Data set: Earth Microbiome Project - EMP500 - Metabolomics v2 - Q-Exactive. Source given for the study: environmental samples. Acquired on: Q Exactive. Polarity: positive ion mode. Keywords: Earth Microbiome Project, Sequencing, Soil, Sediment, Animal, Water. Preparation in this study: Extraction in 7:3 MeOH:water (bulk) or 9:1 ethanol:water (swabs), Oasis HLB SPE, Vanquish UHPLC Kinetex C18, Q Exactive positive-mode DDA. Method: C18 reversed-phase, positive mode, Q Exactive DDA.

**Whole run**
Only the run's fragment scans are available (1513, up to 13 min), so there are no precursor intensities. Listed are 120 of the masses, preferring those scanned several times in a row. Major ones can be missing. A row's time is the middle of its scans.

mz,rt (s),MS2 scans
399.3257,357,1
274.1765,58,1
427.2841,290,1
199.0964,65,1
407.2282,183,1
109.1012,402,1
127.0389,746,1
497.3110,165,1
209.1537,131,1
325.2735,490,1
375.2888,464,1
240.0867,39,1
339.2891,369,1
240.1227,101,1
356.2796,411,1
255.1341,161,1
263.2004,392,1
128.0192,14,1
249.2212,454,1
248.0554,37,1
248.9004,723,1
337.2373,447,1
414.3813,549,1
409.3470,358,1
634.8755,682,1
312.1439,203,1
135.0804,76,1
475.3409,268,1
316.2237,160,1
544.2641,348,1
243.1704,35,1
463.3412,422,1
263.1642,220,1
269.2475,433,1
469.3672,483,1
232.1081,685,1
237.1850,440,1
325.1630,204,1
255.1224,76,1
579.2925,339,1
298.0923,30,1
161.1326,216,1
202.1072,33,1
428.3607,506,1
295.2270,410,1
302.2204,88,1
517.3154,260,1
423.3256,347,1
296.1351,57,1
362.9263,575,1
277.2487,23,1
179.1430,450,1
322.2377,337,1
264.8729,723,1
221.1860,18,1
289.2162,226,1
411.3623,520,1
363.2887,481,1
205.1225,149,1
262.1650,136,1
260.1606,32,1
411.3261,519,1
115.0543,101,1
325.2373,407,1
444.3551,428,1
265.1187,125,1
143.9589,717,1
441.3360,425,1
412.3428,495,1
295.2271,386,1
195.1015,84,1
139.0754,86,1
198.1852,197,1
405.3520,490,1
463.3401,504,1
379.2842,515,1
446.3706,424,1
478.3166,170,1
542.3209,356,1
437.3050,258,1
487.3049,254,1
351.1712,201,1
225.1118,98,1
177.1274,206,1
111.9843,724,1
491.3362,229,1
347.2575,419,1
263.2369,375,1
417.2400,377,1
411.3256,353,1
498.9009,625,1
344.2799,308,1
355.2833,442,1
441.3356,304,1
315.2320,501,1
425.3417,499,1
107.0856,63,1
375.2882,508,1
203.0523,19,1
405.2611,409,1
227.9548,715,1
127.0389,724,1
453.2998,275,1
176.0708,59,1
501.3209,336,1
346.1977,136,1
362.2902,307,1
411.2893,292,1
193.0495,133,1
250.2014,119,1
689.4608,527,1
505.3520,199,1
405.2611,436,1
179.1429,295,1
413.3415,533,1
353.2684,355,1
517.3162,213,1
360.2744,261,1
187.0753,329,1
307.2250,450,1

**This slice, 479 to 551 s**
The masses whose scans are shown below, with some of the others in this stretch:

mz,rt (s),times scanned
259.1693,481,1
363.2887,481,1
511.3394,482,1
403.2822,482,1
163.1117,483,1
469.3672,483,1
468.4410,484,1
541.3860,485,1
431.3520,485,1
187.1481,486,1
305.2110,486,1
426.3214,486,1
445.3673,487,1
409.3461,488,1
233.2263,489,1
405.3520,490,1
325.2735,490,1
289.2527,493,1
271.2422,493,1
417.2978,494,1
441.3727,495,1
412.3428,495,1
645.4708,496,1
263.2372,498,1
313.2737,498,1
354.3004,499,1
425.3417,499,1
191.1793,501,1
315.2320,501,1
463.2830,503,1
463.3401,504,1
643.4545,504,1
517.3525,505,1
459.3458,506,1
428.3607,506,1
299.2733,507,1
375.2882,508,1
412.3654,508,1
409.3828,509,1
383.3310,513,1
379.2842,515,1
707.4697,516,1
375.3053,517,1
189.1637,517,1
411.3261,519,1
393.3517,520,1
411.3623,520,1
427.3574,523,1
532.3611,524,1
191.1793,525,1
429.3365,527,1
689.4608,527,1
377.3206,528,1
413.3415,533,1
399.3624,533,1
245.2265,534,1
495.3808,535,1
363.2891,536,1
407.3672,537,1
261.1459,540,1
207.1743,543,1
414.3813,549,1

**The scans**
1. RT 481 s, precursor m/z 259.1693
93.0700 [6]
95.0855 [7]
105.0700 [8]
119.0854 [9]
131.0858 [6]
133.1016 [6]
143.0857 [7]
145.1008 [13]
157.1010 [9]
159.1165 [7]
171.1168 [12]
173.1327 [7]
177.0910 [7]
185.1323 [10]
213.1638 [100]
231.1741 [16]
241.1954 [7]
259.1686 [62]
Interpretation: Ion formula C17H23O2+; adduct and structure open. Confidence 1.00.
Peaks:
  93.0700 = C7H9+
  95.0855 = C7H11+
  105.0700 = C8H9+
  119.0854 = C9H11+
  143.0857 = C11H11+
  157.1010 = C12H13+
  171.1168 = C13H15+
  173.1327 = C13H17+
  177.0910 = C11H13O2+
  185.1323 = C14H17+
  213.1638 = C16H21+
  231.1741 = C16H23O+
  259.1686 = precursor

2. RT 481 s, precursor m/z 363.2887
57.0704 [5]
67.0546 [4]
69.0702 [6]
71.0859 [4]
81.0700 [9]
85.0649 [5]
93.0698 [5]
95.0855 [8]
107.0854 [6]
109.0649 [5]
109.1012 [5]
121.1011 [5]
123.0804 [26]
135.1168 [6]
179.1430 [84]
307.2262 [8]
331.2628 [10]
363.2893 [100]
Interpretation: [M+H]+ of C23H38O3; a weak lead is methyl 11-(3,4-dimethyl-5-pentylfuran-2-yl)undec-10-enoate, CCCCCc1oc(C=CCCCCCCCCC(=O)OC)c(C)c1C or something close to it. Confidence 0.56. Class: Fatty Acyls.
Peaks:
  57.0704 = C4H9+
  67.0546 = C5H7+
  69.0702 = C5H9+
  71.0859 = C5H11+
  81.0700 = C6H9+
  85.0649 = C5H9O+
  93.0698 = C7H9+
  95.0855 = C7H11+
  107.0854 = C8H11+
  109.0649 = C7H9O+
  109.1012 = C8H13+
  123.0804 = C8H11O+
  179.1430 = C12H19O+
  307.2262 = C19H31O3+
  331.2628 = C22H35O2+
  363.2893 = precursor

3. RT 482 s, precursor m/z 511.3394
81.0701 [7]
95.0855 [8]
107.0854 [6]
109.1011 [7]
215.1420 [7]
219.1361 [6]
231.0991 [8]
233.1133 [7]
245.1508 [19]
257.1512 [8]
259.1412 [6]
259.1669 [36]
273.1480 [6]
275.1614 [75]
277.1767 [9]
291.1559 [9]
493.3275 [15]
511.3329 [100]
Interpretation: By mass alone: 109.1011 C8H13+, 107.0854 C8H11+, 95.0855 C7H11+, 81.0701 C6H9+. Formula: undetermined. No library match.

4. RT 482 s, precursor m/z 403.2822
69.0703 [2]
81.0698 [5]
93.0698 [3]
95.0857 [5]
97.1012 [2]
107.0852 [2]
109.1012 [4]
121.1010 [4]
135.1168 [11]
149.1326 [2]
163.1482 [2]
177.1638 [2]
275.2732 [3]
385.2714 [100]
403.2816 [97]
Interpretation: Likely formula C23H40O4 ([M+Na]+, ion C23H40NaO4+). Confidence 0.88.
Peaks:
  81.0698 = C6H9+
  95.0857 = C7H11+
  385.2714 = C23H38NaO3+
  403.2816 = precursor

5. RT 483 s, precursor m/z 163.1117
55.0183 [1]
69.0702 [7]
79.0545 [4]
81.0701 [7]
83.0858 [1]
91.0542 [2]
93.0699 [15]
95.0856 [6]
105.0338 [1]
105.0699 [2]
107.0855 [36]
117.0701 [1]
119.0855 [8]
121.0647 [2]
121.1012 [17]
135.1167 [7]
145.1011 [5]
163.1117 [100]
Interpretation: Ion formula C11H15O+; adduct and structure open. Confidence 1.00.
Peaks:
  69.0702 = C5H9+
  79.0545 = C6H7+
  81.0701 = C6H9+
  91.0542 = C7H7+
  93.0699 = C7H9+
  95.0856 = C7H11+
  105.0699 = C8H9+
  107.0855 = C8H11+
  119.0855 = C9H11+
  121.0647 = C8H9O+
  163.1117 = precursor

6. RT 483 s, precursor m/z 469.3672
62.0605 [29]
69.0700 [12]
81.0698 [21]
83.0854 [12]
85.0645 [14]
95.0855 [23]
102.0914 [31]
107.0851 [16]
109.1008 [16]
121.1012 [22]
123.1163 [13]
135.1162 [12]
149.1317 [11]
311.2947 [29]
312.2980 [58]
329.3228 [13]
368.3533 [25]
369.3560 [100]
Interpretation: Ion formula probably C31H49O3+.

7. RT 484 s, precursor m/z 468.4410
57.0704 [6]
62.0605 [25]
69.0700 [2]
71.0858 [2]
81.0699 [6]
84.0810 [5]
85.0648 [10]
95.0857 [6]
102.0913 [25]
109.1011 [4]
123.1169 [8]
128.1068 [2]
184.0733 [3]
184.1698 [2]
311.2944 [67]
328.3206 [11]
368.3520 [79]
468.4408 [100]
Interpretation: [M+H]+ of C29H57NO3; probably CCCCCCCCCCCCCCCCCC(=O)OCCN1C(C)(C)CC(O)CC1(C)C or a near isomer. Confidence 0.72. Class: Fatty Acyls.
Peaks:
  57.0704 = C4H9+
  62.0605 = C2H8NO+
  81.0699 = C6H9+
  84.0810 = C5H10N+
  85.0648 = C5H9O+
  95.0857 = C7H11+
  102.0913 = C5H12NO+
  109.1011 = C8H13+
  311.2944 = C20H39O2+
  328.3206 = C20H42NO2+
  368.3520 = C23H46NO2+
  468.4408 = precursor

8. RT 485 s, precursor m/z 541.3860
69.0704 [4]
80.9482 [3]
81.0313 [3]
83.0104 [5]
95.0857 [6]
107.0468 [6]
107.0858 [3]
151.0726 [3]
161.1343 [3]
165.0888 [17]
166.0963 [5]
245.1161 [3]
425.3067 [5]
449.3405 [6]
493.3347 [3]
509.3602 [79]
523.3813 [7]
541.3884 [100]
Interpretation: Mass differences fit CH4O to 509.3602. By mass alone: 95.0857 C7H11+. Candidate ion formulas, none certain: C32H54NaO5+, score 0.41. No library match.

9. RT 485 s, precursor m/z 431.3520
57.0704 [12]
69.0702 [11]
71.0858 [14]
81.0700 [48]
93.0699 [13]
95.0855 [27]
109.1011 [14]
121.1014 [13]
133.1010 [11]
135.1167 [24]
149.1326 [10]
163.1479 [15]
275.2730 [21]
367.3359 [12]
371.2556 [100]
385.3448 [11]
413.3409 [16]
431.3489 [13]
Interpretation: Ion formula C28H47O3+; adduct and structure open. Confidence 1.00.
Peaks:
  57.0704 = C4H9+
  69.0702 = C5H9+
  71.0858 = C5H11+
  81.0700 = C6H9+
  93.0699 = C7H9+
  95.0855 = C7H11+
  109.1011 = C8H13+
  149.1326 = C11H17+
  163.1479 = C12H19+
  275.2730 = C20H35+
  367.3359 = C27H43+
  413.3409 = C28H45O2+
  431.3489 = precursor

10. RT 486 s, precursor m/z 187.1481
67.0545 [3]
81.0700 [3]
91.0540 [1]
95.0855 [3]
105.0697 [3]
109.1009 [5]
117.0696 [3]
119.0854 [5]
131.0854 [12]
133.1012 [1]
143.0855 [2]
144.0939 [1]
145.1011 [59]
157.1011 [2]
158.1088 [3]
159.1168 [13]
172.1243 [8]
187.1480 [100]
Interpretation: Ion formula C14H19+; adduct and structure open. Confidence 1.00.
Peaks:
  67.0545 = C5H7+
  81.0700 = C6H9+
  95.0855 = C7H11+
  105.0697 = C8H9+
  109.1009 = C8H13+
  117.0696 = C9H9+
  119.0854 = C9H11+
  172.1243 = C13H16+•
  187.1480 = precursor

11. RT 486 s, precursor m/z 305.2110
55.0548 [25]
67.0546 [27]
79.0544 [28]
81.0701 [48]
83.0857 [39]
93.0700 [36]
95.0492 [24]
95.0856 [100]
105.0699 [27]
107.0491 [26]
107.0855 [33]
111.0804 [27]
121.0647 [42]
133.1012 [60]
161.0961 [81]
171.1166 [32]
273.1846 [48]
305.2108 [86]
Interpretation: Ion formula C19H29O3+; adduct and structure open. Confidence 1.00.
Possible structures for C19H28O3 [M+H]+ (probability):
  CCC=CC=C1C(=O)C=CC1CCCCCCCC(=O)OC: 0.19
  not listed: 0.81
Peaks:
  55.0548 = C4H7+
  67.0546 = C5H7+
  79.0544 = C6H7+
  81.0701 = C6H9+
  83.0857 = C6H11+
  93.0700 = C7H9+
  95.0492 = C6H7O+
  95.0856 = C7H11+
  105.0699 = C8H9+
  107.0491 = C7H7O+
  107.0855 = C8H11+
  111.0804 = C7H11O+
  121.0647 = C8H9O+
  161.0961 = C11H13O+
  171.1166 = C13H15+
  273.1846 = C18H25O2+
  305.2108 = precursor

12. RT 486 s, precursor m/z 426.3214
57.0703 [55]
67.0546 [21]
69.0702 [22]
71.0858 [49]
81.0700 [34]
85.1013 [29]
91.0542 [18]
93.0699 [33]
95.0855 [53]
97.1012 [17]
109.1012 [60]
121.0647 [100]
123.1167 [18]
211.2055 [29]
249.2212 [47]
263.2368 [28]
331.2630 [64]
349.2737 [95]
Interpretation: Likely formula C24H40O5 ([M+NH4]+, ion C24H44NO5+). Confidence 0.98.
Possible structures for C24H40O5 [M+NH4]+ (probability):
  CCCCCCCCCCCCCCCCC(=O)C1(O)C(=O)C=CC1OC(C)=O: 0.06
  CCCCCCCCCCCCCC(=O)CC(CC1CC=CC(=O)O1)OC(C)=O (in silico): 0.05
  not listed: 0.89
Peaks:
  57.0703 = C4H9+
  67.0546 = C5H7+
  69.0702 = C5H9+
  71.0858 = C5H11+
  81.0700 = C6H9+
  85.1013 = C6H13+
  91.0542 = C7H7+
  93.0699 = C7H9+
  95.0855 = C7H11+
  97.1012 = C7H13+
  109.1012 = C8H13+
  121.0647 = C8H9O+
  211.2055 = C14H27O+
  249.2212 = C17H29O+
  263.2368 = C18H31O+
  331.2630 = C22H35O2+
  349.2737 = C22H37O3+

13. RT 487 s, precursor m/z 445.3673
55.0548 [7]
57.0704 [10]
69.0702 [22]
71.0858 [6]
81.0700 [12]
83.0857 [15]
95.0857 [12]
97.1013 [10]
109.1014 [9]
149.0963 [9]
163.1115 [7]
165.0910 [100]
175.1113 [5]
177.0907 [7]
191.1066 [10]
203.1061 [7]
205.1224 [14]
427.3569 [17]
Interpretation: Ion formula C29H49O3+; adduct and structure open. Confidence 1.00. Class: Prenol lipids.
Peaks:
  55.0548 = C4H7+
  57.0704 = C4H9+
  69.0702 = C5H9+
  71.0858 = C5H11+
  81.0700 = C6H9+
  83.0857 = C6H11+
  95.0857 = C7H11+
  97.1013 = C7H13+
  109.1014 = C8H13+
  149.0963 = C10H13O+
  163.1115 = C11H15O+
  165.0910 = C10H13O2+
  175.1113 = C12H15O+
  177.0907 = C11H13O2+
  191.1066 = C12H15O2+
  203.1061 = C13H15O2+
  205.1224 = C13H17O2+
  427.3569 = C29H47O2+

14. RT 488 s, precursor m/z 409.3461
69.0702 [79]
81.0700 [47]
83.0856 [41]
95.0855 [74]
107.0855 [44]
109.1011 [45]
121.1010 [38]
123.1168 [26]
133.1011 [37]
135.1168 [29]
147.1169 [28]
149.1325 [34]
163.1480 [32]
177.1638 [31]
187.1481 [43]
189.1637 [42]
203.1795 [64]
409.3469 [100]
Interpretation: Ion formula C29H45O+; adduct and structure open. Confidence 1.00.
Peaks:
  69.0702 = C5H9+
  81.0700 = C6H9+
  83.0856 = C6H11+
  95.0855 = C7H11+
  107.0855 = C8H11+
  109.1011 = C8H13+
  149.1325 = C11H17+
  163.1480 = C12H19+
  177.1638 = C13H21+
  187.1481 = C14H19+
  189.1637 = C14H21+
  203.1795 = C15H23+
  409.3469 = precursor

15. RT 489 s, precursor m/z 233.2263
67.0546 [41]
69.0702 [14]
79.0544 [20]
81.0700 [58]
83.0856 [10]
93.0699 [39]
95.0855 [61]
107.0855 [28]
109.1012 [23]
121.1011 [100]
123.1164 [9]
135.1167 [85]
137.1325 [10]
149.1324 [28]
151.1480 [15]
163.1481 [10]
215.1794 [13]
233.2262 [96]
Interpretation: Ion formula C17H29+; adduct and structure open. Confidence 1.00.
Peaks:
  67.0546 = C5H7+
  69.0702 = C5H9+
  79.0544 = C6H7+
  81.0700 = C6H9+
  83.0856 = C6H11+
  93.0699 = C7H9+
  95.0855 = C7H11+
  107.0855 = C8H11+
  109.1012 = C8H13+
  137.1325 = C10H17+
  149.1324 = C11H17+
  151.1480 = C11H19+
  163.1481 = C12H19+
  233.2262 = precursor

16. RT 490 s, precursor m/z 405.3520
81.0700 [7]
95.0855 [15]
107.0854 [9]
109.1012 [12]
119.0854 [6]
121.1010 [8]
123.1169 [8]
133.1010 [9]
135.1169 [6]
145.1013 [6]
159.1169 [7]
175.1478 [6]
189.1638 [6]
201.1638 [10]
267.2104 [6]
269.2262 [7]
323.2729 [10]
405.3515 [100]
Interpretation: Ion formula probably C30H45+. Confidence 0.84.
Peaks:
  81.0700 = C6H9+
  95.0855 = C7H11+
  107.0854 = C8H11+
  109.1012 = C8H13+
  119.0854 = C9H11+
  175.1478 = C13H19+
  189.1638 = C14H21+
  201.1638 = C15H21+
  267.2104 = C20H27+
  269.2262 = C20H29+
  323.2729 = C24H35+
  405.3515 = precursor

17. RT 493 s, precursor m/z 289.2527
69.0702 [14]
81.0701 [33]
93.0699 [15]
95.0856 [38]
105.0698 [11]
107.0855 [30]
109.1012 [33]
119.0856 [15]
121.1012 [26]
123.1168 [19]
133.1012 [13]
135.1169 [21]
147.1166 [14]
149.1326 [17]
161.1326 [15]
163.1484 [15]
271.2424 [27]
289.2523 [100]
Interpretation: Ion formula C20H33O+; adduct and structure open. Confidence 1.00.
Peaks:
  69.0702 = C5H9+
  81.0701 = C6H9+
  93.0699 = C7H9+
  95.0856 = C7H11+
  105.0698 = C8H9+
  107.0855 = C8H11+
  109.1012 = C8H13+
  119.0856 = C9H11+
  149.1326 = C11H17+
  163.1484 = C12H19+
  271.2424 = C20H31+
  289.2523 = precursor

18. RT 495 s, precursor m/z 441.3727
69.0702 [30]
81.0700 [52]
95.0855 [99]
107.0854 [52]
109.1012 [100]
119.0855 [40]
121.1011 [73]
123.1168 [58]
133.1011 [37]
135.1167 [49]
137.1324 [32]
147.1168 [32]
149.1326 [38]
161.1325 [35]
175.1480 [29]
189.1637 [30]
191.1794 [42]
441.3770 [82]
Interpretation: Neutral formula C30H48O2 ([M+H]+); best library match 22-Hydoxy-2-hopen-1-one, SMILES CC(C)(O)C1CCC2(C)C1CCC1(C)C2CCC2C3(C)C(=O)C=CC(C)(C)C3CCC21C.
Peaks:
  69.0702 = C5H9+
  81.0700 = C6H9+
  95.0855 = C7H11+
  107.0854 = C8H11+
  109.1012 = C8H13+
  119.0855 = C9H11+
  137.1324 = C10H17+
  149.1326 = C11H17+
  175.1480 = C13H19+
  189.1637 = C14H21+
  191.1794 = C14H23+
  441.3770 = precursor

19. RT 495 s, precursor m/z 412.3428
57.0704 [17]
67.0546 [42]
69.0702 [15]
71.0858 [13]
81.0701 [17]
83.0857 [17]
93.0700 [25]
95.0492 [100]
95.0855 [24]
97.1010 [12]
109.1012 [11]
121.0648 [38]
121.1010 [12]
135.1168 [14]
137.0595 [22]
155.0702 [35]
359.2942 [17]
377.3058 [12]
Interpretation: Ion formula probably C24H46NO4+. Confidence 0.54.
Peaks:
  57.0704 = C4H9+
  67.0546 = C5H7+
  69.0702 = C5H9+
  71.0858 = C5H11+
  81.0701 = C6H9+
  83.0857 = C6H11+
  93.0700 = C7H9+
  95.0492 = C6H7O+
  95.0855 = C7H11+
  97.1010 = C7H13+
  109.1012 = C8H13+
  121.0648 = C8H9O+
  137.0595 = C8H9O2+
  155.0702 = C8H11O3+
  359.2942 = C24H39O2+
  377.3058 = C24H41O3+

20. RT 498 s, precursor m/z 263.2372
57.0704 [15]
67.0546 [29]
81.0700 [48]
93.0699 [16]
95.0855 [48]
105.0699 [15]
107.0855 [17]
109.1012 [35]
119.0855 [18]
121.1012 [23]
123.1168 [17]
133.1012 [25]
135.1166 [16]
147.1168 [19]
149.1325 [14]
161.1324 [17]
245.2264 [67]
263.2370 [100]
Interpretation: Ion formula C18H31O+; adduct and structure open. Confidence 1.00. Class: Fatty Acyls.
Peaks:
  57.0704 = C4H9+
  67.0546 = C5H7+
  81.0700 = C6H9+
  93.0699 = C7H9+
  95.0855 = C7H11+
  105.0699 = C8H9+
  107.0855 = C8H11+
  109.1012 = C8H13+
  119.0855 = C9H11+
  149.1325 = C11H17+
  245.2264 = C18H29+
  263.2370 = precursor

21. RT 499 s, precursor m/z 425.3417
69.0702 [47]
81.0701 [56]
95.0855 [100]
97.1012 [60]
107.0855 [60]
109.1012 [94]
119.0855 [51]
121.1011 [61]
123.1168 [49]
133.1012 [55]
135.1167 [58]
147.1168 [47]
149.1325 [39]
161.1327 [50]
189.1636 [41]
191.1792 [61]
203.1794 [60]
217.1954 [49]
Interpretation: Level 3: related to the [M+H-H2O]+ ion of Ursolic acid, CC1CCC2(C(=O)O)CCC3(C)C(=CCC4C5(C)CCC(O)C(C)(C)C5CCC43C)C2C1C, with -CH2 (-14.0157 Da). That gives C29H45O2+. The scaffold is a hypothesis.
Peaks:
  69.0702 = C5H9+
  81.0701 = C6H9+
  95.0855 = C7H11+
  97.1012 = C7H13+
  107.0855 = C8H11+
  109.1012 = C8H13+
  119.0855 = C9H11+
  149.1325 = C11H17+
  189.1636 = C14H21+
  191.1792 = C14H23+
  203.1794 = C15H23+
  217.1954 = C16H25+

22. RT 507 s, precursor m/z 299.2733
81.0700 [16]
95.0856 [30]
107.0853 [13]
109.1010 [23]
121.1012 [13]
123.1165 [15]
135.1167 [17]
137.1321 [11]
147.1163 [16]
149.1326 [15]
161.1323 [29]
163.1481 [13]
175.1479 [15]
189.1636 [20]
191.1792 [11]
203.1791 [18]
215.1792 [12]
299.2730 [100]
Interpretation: Ion formula C22H35+; adduct and structure open. Confidence 0.98.
Peaks:
  81.0700 = C6H9+
  95.0856 = C7H11+
  107.0853 = C8H11+
  109.1010 = C8H13+
  137.1321 = C10H17+
  149.1326 = C11H17+
  163.1481 = C12H19+
  175.1479 = C13H19+
  189.1636 = C14H21+
  191.1792 = C14H23+
  203.1791 = C15H23+
  215.1792 = C16H23+
  299.2730 = precursor

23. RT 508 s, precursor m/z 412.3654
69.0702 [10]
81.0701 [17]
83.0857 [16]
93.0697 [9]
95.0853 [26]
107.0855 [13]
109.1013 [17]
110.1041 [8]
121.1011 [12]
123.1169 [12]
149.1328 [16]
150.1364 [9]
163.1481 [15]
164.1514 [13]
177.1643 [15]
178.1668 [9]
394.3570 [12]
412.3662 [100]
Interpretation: Ion formula C29H47O+; adduct and structure open. The selected precursor is its M+1 isotope peak. Confidence 0.98.

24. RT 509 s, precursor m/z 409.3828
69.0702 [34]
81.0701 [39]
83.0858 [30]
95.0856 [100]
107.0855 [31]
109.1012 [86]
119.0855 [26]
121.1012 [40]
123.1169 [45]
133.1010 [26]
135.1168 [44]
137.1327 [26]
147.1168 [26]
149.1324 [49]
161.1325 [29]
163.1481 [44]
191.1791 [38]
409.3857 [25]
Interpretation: Ion formula C30H49+; adduct and structure open. Confidence 1.00.
Peaks:
  69.0702 = C5H9+
  81.0701 = C6H9+
  83.0858 = C6H11+
  95.0856 = C7H11+
  107.0855 = C8H11+
  109.1012 = C8H13+
  119.0855 = C9H11+
  137.1327 = C10H17+
  149.1324 = C11H17+
  163.1481 = C12H19+
  191.1791 = C14H23+
  409.3857 = precursor

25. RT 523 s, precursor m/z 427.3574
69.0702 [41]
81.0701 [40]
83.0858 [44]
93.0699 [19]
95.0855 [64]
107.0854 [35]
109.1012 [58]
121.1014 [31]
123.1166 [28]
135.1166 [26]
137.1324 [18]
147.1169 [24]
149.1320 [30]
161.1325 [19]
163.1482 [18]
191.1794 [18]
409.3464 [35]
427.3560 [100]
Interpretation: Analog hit: Dipterocarpol | CC(C)=CCCC(C)(O)C1CCC2(C)C1CCC1C3(C)CCC(=O)C(C)(C)C3CCC12C | [M+H-H2O]+ | delta +1.9793 | +O -CH2. Ion formula C29H47O2+. The link is tentative.
Peaks:
  69.0702 = C5H9+
  81.0701 = C6H9+
  83.0858 = C6H11+
  93.0699 = C7H9+
  95.0855 = C7H11+
  107.0854 = C8H11+
  109.1012 = C8H13+
  137.1324 = C10H17+
  149.1320 = C11H17+
  163.1482 = C12H19+
  191.1794 = C14H23+
  409.3464 = C29H45O+
  427.3560 = precursor

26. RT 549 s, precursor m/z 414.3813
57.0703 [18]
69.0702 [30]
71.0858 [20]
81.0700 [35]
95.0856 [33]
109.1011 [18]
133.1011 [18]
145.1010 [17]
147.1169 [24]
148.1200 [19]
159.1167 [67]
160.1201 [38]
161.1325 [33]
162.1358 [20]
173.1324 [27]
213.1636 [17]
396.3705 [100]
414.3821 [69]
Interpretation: Ion formula C29H49O+; adduct and structure open. Confidence 0.97. Class: Steroids and steroid derivatives. The selected precursor is its M+1 isotope peak.

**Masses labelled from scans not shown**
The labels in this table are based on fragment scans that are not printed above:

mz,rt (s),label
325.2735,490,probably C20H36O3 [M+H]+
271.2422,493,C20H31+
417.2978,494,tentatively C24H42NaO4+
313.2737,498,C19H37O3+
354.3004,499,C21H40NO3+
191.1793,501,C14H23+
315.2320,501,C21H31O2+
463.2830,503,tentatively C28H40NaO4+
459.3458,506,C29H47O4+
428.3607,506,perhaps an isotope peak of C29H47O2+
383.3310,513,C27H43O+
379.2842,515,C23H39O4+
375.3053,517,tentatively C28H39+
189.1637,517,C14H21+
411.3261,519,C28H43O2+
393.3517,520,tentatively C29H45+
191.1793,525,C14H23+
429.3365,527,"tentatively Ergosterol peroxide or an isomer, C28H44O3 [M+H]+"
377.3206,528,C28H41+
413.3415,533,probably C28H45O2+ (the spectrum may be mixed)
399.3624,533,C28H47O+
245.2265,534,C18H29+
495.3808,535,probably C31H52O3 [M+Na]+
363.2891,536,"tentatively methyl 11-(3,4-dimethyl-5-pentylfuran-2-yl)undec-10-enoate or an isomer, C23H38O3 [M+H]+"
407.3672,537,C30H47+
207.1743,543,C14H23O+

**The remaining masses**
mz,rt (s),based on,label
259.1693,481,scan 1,C17H23O2+
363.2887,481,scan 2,"tentatively methyl 11-(3,4-dimethyl-5-pentylfuran-2-yl)undec-10-enoate or an isomer, C23H38O3 [M+H]+"
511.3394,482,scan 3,no label
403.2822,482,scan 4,probably C23H40O4 [M+Na]+
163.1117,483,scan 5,C11H15O+
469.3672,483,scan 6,tentatively C31H49O3+
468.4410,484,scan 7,"likely CCCCCCCCCCCCCCCCCC(=O)OCCN1C(C)(C)CC(O)CC1(C)C or an isomer, C29H57NO3 [M+H]+, usually a lab contaminant"
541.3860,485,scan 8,no label
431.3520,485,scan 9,C28H47O3+
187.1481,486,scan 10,C14H19+
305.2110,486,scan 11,C19H29O3+
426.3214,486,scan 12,probably C24H40O5 [M+NH4]+
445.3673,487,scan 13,C29H49O3+
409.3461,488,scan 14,C29H45O+
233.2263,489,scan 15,C17H29+
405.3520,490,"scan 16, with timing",probably [M+H-2H2O]+ of the molecule that gives 441.3727 (putatively 22-Hydoxy-2-hopen-1-one)
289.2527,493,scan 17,C20H33O+
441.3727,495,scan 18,"putatively 22-Hydoxy-2-hopen-1-one, C30H48O2 [M+H]+"
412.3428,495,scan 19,tentatively C24H46NO4+
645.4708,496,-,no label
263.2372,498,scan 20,C18H31O+
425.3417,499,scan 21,C29H45O2+
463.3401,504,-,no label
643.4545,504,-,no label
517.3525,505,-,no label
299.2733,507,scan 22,C22H35+
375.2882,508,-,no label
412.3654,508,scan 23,perhaps an isotope peak of C29H47O+
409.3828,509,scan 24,C30H49+
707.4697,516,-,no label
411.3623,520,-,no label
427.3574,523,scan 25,C29H47O2+
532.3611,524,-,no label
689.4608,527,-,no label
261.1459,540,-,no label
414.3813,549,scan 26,perhaps an isotope peak of C29H49O+

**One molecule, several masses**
- At 495 s, 2 masses probably come from one molecule, putatively 22-Hydoxy-2-hopen-1-one (C30H48O2): 441.3727 [M+H]+ and 405.3520 [M+H-2H2O]+.